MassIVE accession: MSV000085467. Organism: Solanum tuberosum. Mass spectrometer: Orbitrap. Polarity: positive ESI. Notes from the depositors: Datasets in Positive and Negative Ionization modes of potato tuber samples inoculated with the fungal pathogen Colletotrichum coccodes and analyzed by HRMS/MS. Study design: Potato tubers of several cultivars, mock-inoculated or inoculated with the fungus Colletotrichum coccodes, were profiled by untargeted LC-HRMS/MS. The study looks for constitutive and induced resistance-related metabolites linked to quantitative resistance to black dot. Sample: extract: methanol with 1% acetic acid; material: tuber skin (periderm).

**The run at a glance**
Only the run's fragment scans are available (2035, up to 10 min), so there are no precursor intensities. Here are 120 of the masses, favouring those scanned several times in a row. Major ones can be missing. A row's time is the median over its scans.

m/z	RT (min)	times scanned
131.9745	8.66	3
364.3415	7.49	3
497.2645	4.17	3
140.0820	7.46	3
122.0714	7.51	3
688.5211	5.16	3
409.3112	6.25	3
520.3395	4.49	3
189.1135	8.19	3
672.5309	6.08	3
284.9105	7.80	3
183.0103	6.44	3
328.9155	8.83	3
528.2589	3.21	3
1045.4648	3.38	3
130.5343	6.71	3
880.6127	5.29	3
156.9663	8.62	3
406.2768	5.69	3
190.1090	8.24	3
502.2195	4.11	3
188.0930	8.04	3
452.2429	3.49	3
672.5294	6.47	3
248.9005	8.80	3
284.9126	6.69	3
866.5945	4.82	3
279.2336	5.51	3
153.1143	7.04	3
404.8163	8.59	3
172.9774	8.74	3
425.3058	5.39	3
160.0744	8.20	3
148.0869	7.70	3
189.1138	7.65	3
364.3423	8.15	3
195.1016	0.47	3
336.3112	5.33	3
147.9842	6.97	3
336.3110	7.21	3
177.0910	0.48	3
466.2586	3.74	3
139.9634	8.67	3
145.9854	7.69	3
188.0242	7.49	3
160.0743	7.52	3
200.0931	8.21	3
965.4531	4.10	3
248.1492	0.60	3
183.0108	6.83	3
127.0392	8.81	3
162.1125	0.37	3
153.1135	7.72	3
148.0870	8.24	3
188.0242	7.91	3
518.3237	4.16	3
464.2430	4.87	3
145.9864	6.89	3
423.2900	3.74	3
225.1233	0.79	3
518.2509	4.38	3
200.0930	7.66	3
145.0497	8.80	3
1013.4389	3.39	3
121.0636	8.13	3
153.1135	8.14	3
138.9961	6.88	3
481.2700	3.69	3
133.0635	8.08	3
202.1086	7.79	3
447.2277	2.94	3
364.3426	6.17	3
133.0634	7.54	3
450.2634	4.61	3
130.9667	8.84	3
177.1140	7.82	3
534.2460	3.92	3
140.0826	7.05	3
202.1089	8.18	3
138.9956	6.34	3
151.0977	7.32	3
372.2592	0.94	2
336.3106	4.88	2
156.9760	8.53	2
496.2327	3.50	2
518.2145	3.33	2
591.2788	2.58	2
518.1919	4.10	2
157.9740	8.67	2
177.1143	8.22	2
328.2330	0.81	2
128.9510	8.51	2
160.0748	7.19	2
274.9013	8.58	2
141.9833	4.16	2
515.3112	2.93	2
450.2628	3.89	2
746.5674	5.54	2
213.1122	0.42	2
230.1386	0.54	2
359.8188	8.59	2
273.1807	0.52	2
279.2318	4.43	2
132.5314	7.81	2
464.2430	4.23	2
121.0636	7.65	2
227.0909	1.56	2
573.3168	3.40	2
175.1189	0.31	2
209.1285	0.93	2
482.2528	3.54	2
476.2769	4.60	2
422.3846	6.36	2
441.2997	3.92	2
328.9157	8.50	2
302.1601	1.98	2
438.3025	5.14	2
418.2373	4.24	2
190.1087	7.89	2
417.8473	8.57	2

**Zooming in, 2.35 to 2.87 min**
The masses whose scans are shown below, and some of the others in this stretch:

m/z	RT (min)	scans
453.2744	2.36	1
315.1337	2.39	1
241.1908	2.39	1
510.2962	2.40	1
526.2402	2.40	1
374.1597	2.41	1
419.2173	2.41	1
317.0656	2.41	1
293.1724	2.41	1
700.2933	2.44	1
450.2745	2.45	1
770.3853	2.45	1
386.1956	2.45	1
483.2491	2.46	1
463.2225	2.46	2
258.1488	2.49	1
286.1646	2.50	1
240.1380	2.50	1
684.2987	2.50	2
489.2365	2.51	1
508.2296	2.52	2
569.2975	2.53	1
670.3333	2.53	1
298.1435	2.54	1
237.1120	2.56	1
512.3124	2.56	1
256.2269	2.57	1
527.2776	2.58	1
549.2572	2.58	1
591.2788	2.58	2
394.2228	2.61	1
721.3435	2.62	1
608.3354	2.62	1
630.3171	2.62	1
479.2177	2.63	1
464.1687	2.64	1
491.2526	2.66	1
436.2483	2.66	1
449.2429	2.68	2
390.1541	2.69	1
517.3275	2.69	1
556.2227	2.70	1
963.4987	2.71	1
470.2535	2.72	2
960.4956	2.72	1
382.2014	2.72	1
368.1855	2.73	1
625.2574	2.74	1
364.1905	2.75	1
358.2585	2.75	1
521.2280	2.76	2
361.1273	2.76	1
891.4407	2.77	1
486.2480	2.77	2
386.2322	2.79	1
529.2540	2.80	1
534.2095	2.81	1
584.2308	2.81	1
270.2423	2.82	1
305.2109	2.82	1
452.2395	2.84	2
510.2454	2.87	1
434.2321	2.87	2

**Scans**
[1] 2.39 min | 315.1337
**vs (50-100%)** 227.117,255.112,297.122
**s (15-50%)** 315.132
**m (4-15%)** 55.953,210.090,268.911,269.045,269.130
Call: Likely formula C17H18N2O4 ([M+H]+, ion C17H19N2O4+).

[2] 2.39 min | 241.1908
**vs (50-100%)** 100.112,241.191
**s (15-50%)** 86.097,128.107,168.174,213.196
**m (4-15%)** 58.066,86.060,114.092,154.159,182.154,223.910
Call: Likely formula C13H24N2O2 ([M+H]+, ion C13H25N2O2+). Confidence 0.99. Class: Carboxylic acids and derivatives.
Chance of each structure for C13H24N2O2 [M+H]+: 35% 1-methyl-3,6-bis(2-methylpropyl)piperazine-2,5-dione, CC(C)CC1NC(=O)C(CC(C)C)N(C)C1=O; 5% CCC(C)C1NC(=O)C(CC(C)C)N(C)C1=O; 5% CCC(C)C1C(=O)NC(CC(C)C)C(=O)N1C; 55% not listed
Assigned peaks: 58.066: C3H8N+; 86.060: C4H8NO+; 86.097: C5H12N+; 100.112: C6H14N+; 114.092: C6H12NO+; 128.107: C7H14NO+; 154.159: C10H20N+ (loss of C3H5NO2); 168.174: C11H22N+ (loss of C2H3NO2); 182.154: C11H20NO+ (loss of C2H5NO); 213.196: C12H25N2O+ (loss of CO); 241.191: C13H25N2O2+ precursor

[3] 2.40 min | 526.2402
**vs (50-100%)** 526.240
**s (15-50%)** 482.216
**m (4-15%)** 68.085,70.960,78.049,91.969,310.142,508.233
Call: Ion formula probably C27H37NNaO8+. Confidence 0.51.
Assigned peaks: 310.142: C17H21NNaO3+; 482.216: C25H33NNaO7+ (loss of C2H4O); 508.233: C27H35NNaO7+ (loss of H2O); 526.240: C27H37NNaO8+ precursor

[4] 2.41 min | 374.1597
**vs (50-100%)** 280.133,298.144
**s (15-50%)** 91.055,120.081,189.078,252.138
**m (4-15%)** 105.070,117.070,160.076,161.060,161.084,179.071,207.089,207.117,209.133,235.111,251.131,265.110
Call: Likely formula C20H23NO6 ([M+H]+, ion C20H24NO6+). Confidence 0.80.
Assigned peaks: 91.055: C7H7+; 105.070: C8H9+; 117.070: C9H9+; 120.081: C8H10N+; 160.076: C10H10NO+; 161.060: C10H9O2+; 161.084: C10H11NO+•; 179.071: C10H11O3+; 189.078: C11H11NO2+•; 207.089: C11H13NO3+•; 207.117: C16H15+; 209.133: C16H17+; 251.131: C17H17NO+•; 252.138: C17H18NO+; 280.133: C18H18NO2+ (loss of C2H6O4); 298.144: C18H20NO3+ (loss of C2H4O3)

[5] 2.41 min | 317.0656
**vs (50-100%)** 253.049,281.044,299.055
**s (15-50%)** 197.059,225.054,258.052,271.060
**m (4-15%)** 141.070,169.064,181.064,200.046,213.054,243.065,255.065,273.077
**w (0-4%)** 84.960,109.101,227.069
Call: Ion formula C16H13O7+; adduct and structure open. Confidence 1.00.
Assigned peaks: 141.070: C11H9+; 169.064: C12H9O+; 197.059: C13H9O2+; 225.054: C14H9O3+ (loss of C2H4O4); 253.049: C15H9O4+ (loss of CH2O2 + H2O); 255.065: C15H11O4+ (loss of CH2O3); 271.060: C15H11O5+ (loss of CH2O2); 273.077: C15H13O5+ (loss of CO2); 281.044: C16H9O5+ (loss of 2 H2O); 299.055: C16H11O6+ (loss of H2O)

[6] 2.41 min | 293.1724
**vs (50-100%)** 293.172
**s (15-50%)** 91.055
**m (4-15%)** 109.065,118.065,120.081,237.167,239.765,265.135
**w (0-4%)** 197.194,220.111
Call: Fragments with one fitting formula: 120.081 C8H10N+, 118.065 C8H8N+, 109.065 C7H9O+, 91.055 C7H7+.

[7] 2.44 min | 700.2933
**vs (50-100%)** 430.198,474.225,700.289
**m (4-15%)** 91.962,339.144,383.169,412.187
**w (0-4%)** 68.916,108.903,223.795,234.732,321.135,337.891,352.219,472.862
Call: Ranked ion formulas (unconfirmed): C29H51NO16P+, score 0.35; C34H47NNaO13+, score 0.25.

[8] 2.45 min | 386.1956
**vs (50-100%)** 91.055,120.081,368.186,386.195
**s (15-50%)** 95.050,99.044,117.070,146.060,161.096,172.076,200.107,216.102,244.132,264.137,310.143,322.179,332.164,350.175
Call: Ion formula C22H28NO5+; adduct and structure open. Confidence 0.99.
Assigned peaks: 91.055: C7H7+; 95.050: C6H7O+; 99.044: C5H7O2+; 117.070: C9H9+; 120.081: C8H10N+; 146.060: C9H8NO+; 161.096: C11H13O+; 172.076: C11H10NO+; 200.107: C13H14NO+; 216.102: C13H14NO2+; 322.179: C18H26O5+•; 332.164: C22H22NO2+ (loss of 3 H2O); 350.175: C22H24NO3+ (loss of 2 H2O); 368.186: C22H26NO4+ (loss of H2O); 386.195: C22H28NO5+ precursor

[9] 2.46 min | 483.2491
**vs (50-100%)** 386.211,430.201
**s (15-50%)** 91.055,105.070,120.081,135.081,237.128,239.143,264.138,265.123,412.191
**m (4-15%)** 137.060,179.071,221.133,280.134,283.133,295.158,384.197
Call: Likely formula C27H31NO6 ([M+NH4]+, ion C27H35N2O6+). Confidence 0.96.
Assigned peaks: 91.055: C7H7+; 105.070: C8H9+; 120.081: C8H10N+; 135.081: C9H11O+; 137.060: C8H9O2+; 179.071: C10H11O3+; 221.133: C17H17+; 237.128: C17H17O+; 239.143: C17H19O+; 264.138: C18H18NO+; 265.123: C18H17O2+; 280.134: C18H18NO2+; 283.133: C18H19O3+; 384.197: C26H26NO2+; 386.211: C26H28NO2+; 412.191: C27H26NO3+; 430.201: C27H28NO4+ (loss of 2 H2O + NH3)

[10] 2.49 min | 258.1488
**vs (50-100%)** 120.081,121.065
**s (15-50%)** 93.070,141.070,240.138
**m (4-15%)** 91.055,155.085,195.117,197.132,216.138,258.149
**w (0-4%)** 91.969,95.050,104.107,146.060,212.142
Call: Ion formula C16H20NO2+; adduct and structure open. Confidence 1.00.
Assigned peaks: 91.055: C7H7+; 93.070: C7H9+; 120.081: C8H10N+; 121.065: C8H9O+; 141.070: C11H9+; 155.085: C12H11+; 195.117: C15H15+ (loss of CH5NO2); 197.132: C15H17+ (loss of CH3NO2); 216.138: C14H18NO+ (loss of C2H2O); 240.138: C16H18NO+ (loss of H2O); 258.149: C16H20NO2+ precursor

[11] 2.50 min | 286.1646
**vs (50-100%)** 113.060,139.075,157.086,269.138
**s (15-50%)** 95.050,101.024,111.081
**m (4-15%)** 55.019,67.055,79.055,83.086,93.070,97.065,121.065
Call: Likely formula C14H20O5 ([M+NH4]+, ion C14H24NO5+). Confidence 0.97.
Chance of each structure for C14H20O5 [M+NH4]+: 15% CC1CC=CC(=O)OC(C)CCC(O)C=CC(=O)O1; 4% Colletol, CC1CC=CC(=O)OC(C)CC(O)CC=CC(=O)O1; 81% not listed
Assigned peaks: 55.019: C3H3O+; 67.055: C5H7+; 79.055: C6H7+; 83.086: C6H11+; 93.070: C7H9+; 95.050: C6H7O+; 97.065: C6H9O+; 101.024: C4H5O3+; 111.081: C7H11O+; 113.060: C6H9O2+; 121.065: C8H9O+; 139.075: C8H11O2+; 157.086: C8H13O3+; 269.138: C14H21O5+ (loss of NH3)

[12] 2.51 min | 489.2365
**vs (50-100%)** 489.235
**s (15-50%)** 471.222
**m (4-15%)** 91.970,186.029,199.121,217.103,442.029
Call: Ion formula C27H34N2NaO5+; adduct and structure open. Another ion of the same compound would help confirm this.

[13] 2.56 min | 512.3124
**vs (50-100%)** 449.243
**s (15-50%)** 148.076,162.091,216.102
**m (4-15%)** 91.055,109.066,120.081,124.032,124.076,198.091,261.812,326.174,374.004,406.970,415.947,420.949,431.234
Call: Ranked ion formulas (unconfirmed): C29H42N3O5+, score 0.13. Fragments with one fitting formula: 124.076 C7H10NO+, 120.081 C8H10N+, 109.066 C7H9O+, 91.055 C7H7+.

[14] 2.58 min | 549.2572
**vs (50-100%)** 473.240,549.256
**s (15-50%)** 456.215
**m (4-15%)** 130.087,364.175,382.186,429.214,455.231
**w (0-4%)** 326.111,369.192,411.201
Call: Ranked ion formulas (unconfirmed): C24H42N2O10P+, score 0.20.

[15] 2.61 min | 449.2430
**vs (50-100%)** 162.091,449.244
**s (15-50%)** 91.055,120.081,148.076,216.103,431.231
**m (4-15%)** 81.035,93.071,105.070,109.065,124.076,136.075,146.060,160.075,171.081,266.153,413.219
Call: Ion formula C27H33N2O4+; adduct and structure open. Confidence 0.96.
Assigned peaks: 81.035: C5H5O+; 91.055: C7H7+; 93.071: C7H9+; 105.070: C8H9+; 109.065: C7H9O+; 120.081: C8H10N+; 124.076: C7H10NO+; 136.075: C8H10NO+; 146.060: C9H8NO+; 148.076: C9H10NO+; 160.075: C10H10NO+; 162.091: C10H12NO+; 171.081: C12H11O+; 216.103: C13H14NO2+; 449.244: C27H33N2O4+ precursor

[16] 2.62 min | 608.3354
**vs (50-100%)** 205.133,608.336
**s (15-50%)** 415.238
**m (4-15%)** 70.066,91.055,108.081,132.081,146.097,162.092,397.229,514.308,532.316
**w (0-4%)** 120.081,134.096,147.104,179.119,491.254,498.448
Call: Fragments with one fitting formula: 132.081 C9H10N+, 108.081 C7H10N+, 70.066 C4H8N+.

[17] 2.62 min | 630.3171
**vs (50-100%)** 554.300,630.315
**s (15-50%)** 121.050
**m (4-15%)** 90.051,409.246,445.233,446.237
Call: Ranked ion formulas (unconfirmed): C36H44N3O7+, score 0.10. Fragments with one fitting formula: 121.050 C4H9O4+.

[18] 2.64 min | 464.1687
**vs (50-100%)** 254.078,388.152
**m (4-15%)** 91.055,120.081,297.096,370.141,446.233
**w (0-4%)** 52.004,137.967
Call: Ranked ion formulas (unconfirmed): C19H31NO10P+, score 0.37; C26H26NO7+, score 0.11; C24H25F3NO5+, score 0.09. Fragments with one fitting formula: 120.081 C8H10N+, 91.055 C7H7+.

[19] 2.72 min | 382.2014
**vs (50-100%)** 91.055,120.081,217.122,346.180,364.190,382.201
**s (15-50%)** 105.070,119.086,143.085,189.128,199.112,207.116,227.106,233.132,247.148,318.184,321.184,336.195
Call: Ion formula C23H28NO4+; adduct and structure open. Confidence 0.99.
Assigned peaks: 91.055: C7H7+; 105.070: C8H9+; 119.086: C9H11+; 120.081: C8H10N+; 143.085: C11H11+; 189.128: C13H17O+; 199.112: C14H15O+; 207.116: C16H15+; 217.122: C14H17O2+; 233.132: C18H17+; 247.148: C19H19+; 318.184: C19H26O4+•; 346.180: C23H24NO2+ (loss of 2 H2O); 364.190: C23H26NO3+ (loss of H2O); 382.201: C23H28NO4+ precursor

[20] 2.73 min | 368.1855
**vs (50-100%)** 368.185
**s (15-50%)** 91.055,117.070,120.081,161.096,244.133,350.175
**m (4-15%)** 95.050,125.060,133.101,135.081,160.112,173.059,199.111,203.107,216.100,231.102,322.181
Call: Likely formula C22H25NO4 ([M+H]+, ion C22H26NO4+). Confidence 0.84.
Assigned peaks: 91.055: C7H7+; 95.050: C6H7O+; 117.070: C9H9+; 120.081: C8H10N+; 125.060: C7H9O2+; 133.101: C10H13+; 135.081: C9H11O+; 160.112: C11H14N+; 161.096: C11H13O+; 173.059: C11H9O2+; 199.111: C14H15O+; 203.107: C13H15O2+; 231.102: C14H15O3+; 244.133: C15H18NO2+; 322.181: C21H24NO2+ (loss of CH2O2); 350.175: C22H24NO3+ (loss of H2O); 368.185: C22H26NO4+ precursor

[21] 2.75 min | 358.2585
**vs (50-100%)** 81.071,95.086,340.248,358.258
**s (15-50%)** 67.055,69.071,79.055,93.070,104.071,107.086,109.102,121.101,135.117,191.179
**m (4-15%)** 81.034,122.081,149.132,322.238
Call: Ion formula C19H36NO5+; adduct and structure open. Confidence 0.98.
Assigned peaks: 67.055: C5H7+; 69.071: C5H9+; 79.055: C6H7+; 81.034: C5H5O+; 81.071: C6H9+; 93.070: C7H9+; 95.086: C7H11+; 104.071: C4H10NO2+; 107.086: C8H11+; 109.102: C8H13+; 121.101: C9H13+; 122.081: C4H12NO3+; 135.117: C10H15+; 149.132: C11H17+; 191.179: C14H23+; 322.238: C19H32NO3+ (loss of 2 H2O); 340.248: C19H34NO4+ (loss of H2O); 358.258: C19H36NO5+ precursor

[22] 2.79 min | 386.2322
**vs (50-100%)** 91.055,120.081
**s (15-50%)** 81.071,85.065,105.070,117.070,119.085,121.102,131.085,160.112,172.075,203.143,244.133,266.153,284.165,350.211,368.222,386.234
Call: Ion formula C23H32NO4+; adduct and structure open. Confidence 1.00.
Assigned peaks: 81.071: C6H9+; 85.065: C5H9O+; 91.055: C7H7+; 105.070: C8H9+; 117.070: C9H9+; 119.085: C9H11+; 120.081: C8H10N+; 121.102: C9H13+; 131.085: C10H11+; 160.112: C11H14N+; 203.143: C14H19O+; 244.133: C15H18NO2+; 284.165: C18H22NO2+; 368.222: C23H30NO3+ (loss of H2O); 386.234: C23H32NO4+ precursor

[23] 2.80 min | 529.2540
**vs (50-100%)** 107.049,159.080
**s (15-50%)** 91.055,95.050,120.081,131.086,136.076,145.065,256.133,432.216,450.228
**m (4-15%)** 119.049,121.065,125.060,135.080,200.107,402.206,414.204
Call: [M+NH4]+ of C28H33NO8; a weak lead is Scoparasin C, CC1CC=CC2C3OC3(C)C(C)C3C(Cc4ccc(O)cc4)NC(=O)C23OC(=O)OC=CC(C)(O)C1=O or something close to it. Confidence 0.51.
Assigned peaks: 91.055: C7H7+; 95.050: C6H7O+; 107.049: C7H7O+; 119.049: C8H7O+; 120.081: C8H10N+; 121.065: C8H9O+; 125.060: C7H9O2+; 131.086: C10H11+; 135.080: C9H11O+; 136.076: C8H10NO+; 145.065: C10H9O+; 159.080: C11H11O+; 200.107: C13H14NO+; 256.133: C16H18NO2+; 402.206: C26H28NO3+; 414.204: C24H30O6+•; 450.228: C27H32NO5+ (loss of CH5NO3)

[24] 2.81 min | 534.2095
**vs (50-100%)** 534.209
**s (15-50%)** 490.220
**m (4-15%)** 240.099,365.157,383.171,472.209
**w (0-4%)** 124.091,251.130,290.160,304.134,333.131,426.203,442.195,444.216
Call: Comes out with scan 23, and the two masses fit one molecule, C28H33NO8, as [M+NH4]+ there and [M+Na]+ here. That would make the ion C28H33NNaO8+.
Chance of each structure for C28H33NO8 [M+Na]+: 19% Scoparasin C, CC1CC=CC2C3OC3(C)C(C)C3C(Cc4ccc(O)cc4)NC(=O)C23OC(=O)OC=CC(C)(O)C1=O; 81% not listed
Assigned peaks: 304.134: C20H18NO2+; 333.131: C16H22NaO6+; 365.157: C17H26NaO7+; 383.171: C19H27O8+; 444.216: C26H31NNaO4+ (loss of C2H2O4); 472.209: C27H31NNaO5+ (loss of CH2O3); 490.220: C27H33NNaO6+ (loss of CO2); 534.209: C28H33NNaO8+ precursor

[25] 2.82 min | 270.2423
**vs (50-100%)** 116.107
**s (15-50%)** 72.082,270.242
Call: Likely formula C16H31NO2 ([M+H]+, ion C16H32NO2+). Confidence 0.85.
Assigned peaks: 72.082: C4H10N+; 116.107: C6H14NO+; 270.242: C16H32NO2+ precursor

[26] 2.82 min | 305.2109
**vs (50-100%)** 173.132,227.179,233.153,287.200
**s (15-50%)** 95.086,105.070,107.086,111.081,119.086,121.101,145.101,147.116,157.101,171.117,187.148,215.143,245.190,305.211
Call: Ion formula C19H29O3+; adduct and structure open. Confidence 1.00.
Assigned peaks: 95.086: C7H11+; 105.070: C8H9+; 107.086: C8H11+; 111.081: C7H11O+; 119.086: C9H11+; 121.101: C9H13+; 145.101: C11H13+; 147.116: C11H15+; 157.101: C12H13+; 171.117: C13H15+; 173.132: C13H17+; 187.148: C14H19+; 215.143: C15H19O+ (loss of C4H10O2); 227.179: C17H23+ (loss of C2H6O3); 233.153: C15H21O2+ (loss of C4H8O); 245.190: C17H25O+ (loss of C2H4O2); 305.211: C19H29O3+ precursor

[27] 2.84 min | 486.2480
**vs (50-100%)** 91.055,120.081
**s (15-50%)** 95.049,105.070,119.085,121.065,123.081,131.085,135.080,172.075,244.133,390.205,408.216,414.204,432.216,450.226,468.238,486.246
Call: Ion formula C27H36NO7+; adduct and structure open. Confidence 0.98.
Assigned peaks: 91.055: C7H7+; 95.049: C6H7O+; 105.070: C8H9+; 119.085: C9H11+; 120.081: C8H10N+; 121.065: C8H9O+; 123.081: C8H11O+; 131.085: C10H11+; 135.080: C9H11O+; 172.075: C11H10NO+; 390.205: C22H30O6+•; 408.216: C22H32O7+•; 414.204: C24H30O6+•; 432.216: C24H32O7+•; 468.238: C27H34NO6+ (loss of H2O); 486.246: C27H36NO7+ precursor

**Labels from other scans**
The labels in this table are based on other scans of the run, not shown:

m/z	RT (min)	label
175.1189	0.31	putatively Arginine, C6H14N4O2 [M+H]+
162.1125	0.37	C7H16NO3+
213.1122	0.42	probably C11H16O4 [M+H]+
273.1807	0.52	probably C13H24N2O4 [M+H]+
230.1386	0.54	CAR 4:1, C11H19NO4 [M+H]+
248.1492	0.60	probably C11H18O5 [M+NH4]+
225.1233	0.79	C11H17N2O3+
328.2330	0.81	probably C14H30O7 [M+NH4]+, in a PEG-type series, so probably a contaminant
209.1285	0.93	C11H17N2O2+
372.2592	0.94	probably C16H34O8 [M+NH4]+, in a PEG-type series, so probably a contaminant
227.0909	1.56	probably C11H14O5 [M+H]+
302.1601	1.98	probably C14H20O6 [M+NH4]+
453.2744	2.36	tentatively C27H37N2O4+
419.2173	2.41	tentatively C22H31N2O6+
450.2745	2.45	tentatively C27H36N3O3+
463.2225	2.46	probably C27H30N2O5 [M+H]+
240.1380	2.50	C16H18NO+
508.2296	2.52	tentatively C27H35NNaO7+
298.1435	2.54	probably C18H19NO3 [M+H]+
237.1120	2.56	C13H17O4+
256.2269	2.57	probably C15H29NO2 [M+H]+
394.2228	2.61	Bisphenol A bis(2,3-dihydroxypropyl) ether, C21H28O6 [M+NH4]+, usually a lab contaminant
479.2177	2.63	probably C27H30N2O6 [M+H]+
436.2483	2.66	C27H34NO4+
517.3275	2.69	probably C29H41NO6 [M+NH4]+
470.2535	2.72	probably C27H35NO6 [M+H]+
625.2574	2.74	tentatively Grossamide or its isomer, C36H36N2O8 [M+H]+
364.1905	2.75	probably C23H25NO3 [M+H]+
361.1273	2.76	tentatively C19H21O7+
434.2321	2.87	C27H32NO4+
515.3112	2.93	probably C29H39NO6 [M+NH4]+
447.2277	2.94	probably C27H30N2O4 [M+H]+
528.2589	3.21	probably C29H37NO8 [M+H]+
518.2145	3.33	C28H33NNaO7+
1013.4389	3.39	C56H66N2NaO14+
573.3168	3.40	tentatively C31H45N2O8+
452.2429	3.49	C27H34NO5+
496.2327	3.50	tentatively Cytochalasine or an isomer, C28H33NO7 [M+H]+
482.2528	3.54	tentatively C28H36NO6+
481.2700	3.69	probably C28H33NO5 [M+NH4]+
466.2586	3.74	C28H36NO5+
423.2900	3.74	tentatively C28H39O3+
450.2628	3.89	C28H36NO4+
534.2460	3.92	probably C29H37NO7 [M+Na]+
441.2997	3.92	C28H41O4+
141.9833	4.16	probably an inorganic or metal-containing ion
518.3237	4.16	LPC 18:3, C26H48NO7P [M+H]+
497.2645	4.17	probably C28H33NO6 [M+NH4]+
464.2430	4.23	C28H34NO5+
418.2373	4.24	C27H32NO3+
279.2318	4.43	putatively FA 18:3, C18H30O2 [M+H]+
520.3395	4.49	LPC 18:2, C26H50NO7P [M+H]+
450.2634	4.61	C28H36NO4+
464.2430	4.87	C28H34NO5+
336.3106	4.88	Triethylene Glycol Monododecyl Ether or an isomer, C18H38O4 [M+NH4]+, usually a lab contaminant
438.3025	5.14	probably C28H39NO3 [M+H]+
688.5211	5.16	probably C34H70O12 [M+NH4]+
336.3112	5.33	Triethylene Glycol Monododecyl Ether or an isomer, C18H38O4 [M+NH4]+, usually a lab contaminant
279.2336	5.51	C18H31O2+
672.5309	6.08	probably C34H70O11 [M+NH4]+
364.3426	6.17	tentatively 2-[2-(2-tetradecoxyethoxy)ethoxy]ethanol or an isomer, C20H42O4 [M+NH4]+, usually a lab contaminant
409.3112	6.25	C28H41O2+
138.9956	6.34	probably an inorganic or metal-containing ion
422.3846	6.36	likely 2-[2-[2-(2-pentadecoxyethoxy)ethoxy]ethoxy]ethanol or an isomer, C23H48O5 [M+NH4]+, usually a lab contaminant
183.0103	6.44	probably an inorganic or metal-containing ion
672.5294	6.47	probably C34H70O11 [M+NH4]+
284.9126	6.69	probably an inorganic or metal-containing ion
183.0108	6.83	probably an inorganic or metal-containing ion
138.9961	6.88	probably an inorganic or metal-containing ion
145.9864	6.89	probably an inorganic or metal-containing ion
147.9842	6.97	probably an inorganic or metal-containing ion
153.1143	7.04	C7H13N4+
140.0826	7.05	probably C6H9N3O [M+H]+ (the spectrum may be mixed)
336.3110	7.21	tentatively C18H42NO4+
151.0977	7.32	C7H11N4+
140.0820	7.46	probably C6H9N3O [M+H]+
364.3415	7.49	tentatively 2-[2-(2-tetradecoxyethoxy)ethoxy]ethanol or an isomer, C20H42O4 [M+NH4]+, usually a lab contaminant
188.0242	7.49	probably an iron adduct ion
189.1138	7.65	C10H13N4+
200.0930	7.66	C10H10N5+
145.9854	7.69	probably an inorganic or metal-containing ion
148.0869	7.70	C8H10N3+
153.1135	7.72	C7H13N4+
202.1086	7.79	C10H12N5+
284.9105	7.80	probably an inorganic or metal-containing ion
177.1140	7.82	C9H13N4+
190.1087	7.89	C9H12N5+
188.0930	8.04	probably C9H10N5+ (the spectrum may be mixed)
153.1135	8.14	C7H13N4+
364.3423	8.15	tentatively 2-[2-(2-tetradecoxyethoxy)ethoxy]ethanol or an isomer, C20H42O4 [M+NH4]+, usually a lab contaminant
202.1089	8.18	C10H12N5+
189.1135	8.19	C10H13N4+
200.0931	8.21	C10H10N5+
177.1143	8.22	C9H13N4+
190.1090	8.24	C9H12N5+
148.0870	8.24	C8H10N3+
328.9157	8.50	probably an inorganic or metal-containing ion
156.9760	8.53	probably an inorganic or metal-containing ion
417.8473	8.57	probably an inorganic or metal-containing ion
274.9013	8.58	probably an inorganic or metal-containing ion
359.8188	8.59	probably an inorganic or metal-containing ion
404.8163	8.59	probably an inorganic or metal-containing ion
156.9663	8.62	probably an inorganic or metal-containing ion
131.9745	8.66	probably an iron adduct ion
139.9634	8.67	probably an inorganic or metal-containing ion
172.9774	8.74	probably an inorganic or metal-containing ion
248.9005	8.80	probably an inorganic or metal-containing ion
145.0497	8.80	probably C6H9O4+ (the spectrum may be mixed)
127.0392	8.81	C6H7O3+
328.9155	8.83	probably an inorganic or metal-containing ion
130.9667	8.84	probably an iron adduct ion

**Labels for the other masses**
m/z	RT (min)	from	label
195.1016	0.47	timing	probably [M+H-H2O]+ of the molecule that gives 213.1122 (C11H16O4)
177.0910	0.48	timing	probably [M+H-2H2O]+ of the molecule that gives 213.1122 (C11H16O4)
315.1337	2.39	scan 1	probably C17H18N2O4 [M+H]+
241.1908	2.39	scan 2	probably C13H24N2O2 [M+H]+
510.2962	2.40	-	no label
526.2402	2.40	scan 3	tentatively C27H37NNaO8+
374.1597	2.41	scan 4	probably C20H23NO6 [M+H]+
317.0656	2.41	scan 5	C16H13O7+
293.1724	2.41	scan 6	no label
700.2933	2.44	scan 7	no label
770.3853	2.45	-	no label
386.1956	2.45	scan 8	C22H28NO5+
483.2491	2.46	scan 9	probably C27H31NO6 [M+NH4]+
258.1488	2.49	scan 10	C16H20NO2+
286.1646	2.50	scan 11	probably C14H20O5 [M+NH4]+
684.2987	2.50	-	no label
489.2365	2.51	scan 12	probably C27H34N2NaO5+
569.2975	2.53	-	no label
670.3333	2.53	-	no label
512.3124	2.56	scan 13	no label
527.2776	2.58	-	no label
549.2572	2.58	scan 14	no label
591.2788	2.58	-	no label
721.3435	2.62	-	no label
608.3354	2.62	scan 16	no label
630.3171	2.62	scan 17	no label
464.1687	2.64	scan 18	no label
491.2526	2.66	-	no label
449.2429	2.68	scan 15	C27H33N2O4+
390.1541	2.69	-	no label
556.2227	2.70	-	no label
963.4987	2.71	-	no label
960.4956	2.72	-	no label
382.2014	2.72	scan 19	C23H28NO4+
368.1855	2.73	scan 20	probably C22H25NO4 [M+H]+
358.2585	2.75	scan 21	C19H36NO5+
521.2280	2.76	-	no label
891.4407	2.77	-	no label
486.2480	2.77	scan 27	C27H36NO7+
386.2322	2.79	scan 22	C23H32NO4+
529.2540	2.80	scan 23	tentatively Scoparasin C or an isomer, C28H33NO8 [M+NH4]+
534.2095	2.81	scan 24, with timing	probably [M+Na]+ of the molecule that gives 529.2540 (tentatively Scoparasin C or an isomer)
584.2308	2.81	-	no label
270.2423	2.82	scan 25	probably C16H31NO2 [M+H]+
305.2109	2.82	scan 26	C19H29O3+
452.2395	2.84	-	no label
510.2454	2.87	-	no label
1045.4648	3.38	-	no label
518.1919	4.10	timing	probably [M+K]+ of the molecule that gives 497.2645 (C28H33NO6)
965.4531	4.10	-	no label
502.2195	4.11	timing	probably [M+Na]+ of the molecule that gives 497.2645 (C28H33NO6)
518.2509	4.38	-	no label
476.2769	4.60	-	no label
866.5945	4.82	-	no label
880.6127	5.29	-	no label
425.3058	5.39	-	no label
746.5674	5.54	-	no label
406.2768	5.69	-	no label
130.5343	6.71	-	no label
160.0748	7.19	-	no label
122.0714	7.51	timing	probably [M+H-H2O]+ of the molecule that gives 140.0820 (C6H9N3O)
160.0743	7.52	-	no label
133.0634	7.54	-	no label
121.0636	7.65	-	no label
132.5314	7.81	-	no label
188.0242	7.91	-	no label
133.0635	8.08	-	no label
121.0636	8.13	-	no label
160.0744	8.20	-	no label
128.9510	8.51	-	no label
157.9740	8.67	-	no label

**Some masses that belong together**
- At 0.42 min, 3 masses probably come from one molecule, C11H16O4: 213.1122 [M+H]+, 195.1016 [M+H-H2O]+ and 177.0910 [M+H-2H2O]+.
- At 2.80 min, 2 masses probably come from one molecule, tentatively Scoparasin C or an isomer (C28H33NO8): 529.2540 [M+NH4]+ and 534.2095 [M+Na]+.
- At 4.17 min, 3 masses probably come from one molecule, C28H33NO6: 497.2645 [M+NH4]+, 502.2195 [M+Na]+ and 518.1919 [M+K]+.
- At 7.46 min, 2 masses probably come from one molecule, C6H9N3O: 140.0820 [M+H]+ and 122.0714 [M+H-H2O]+.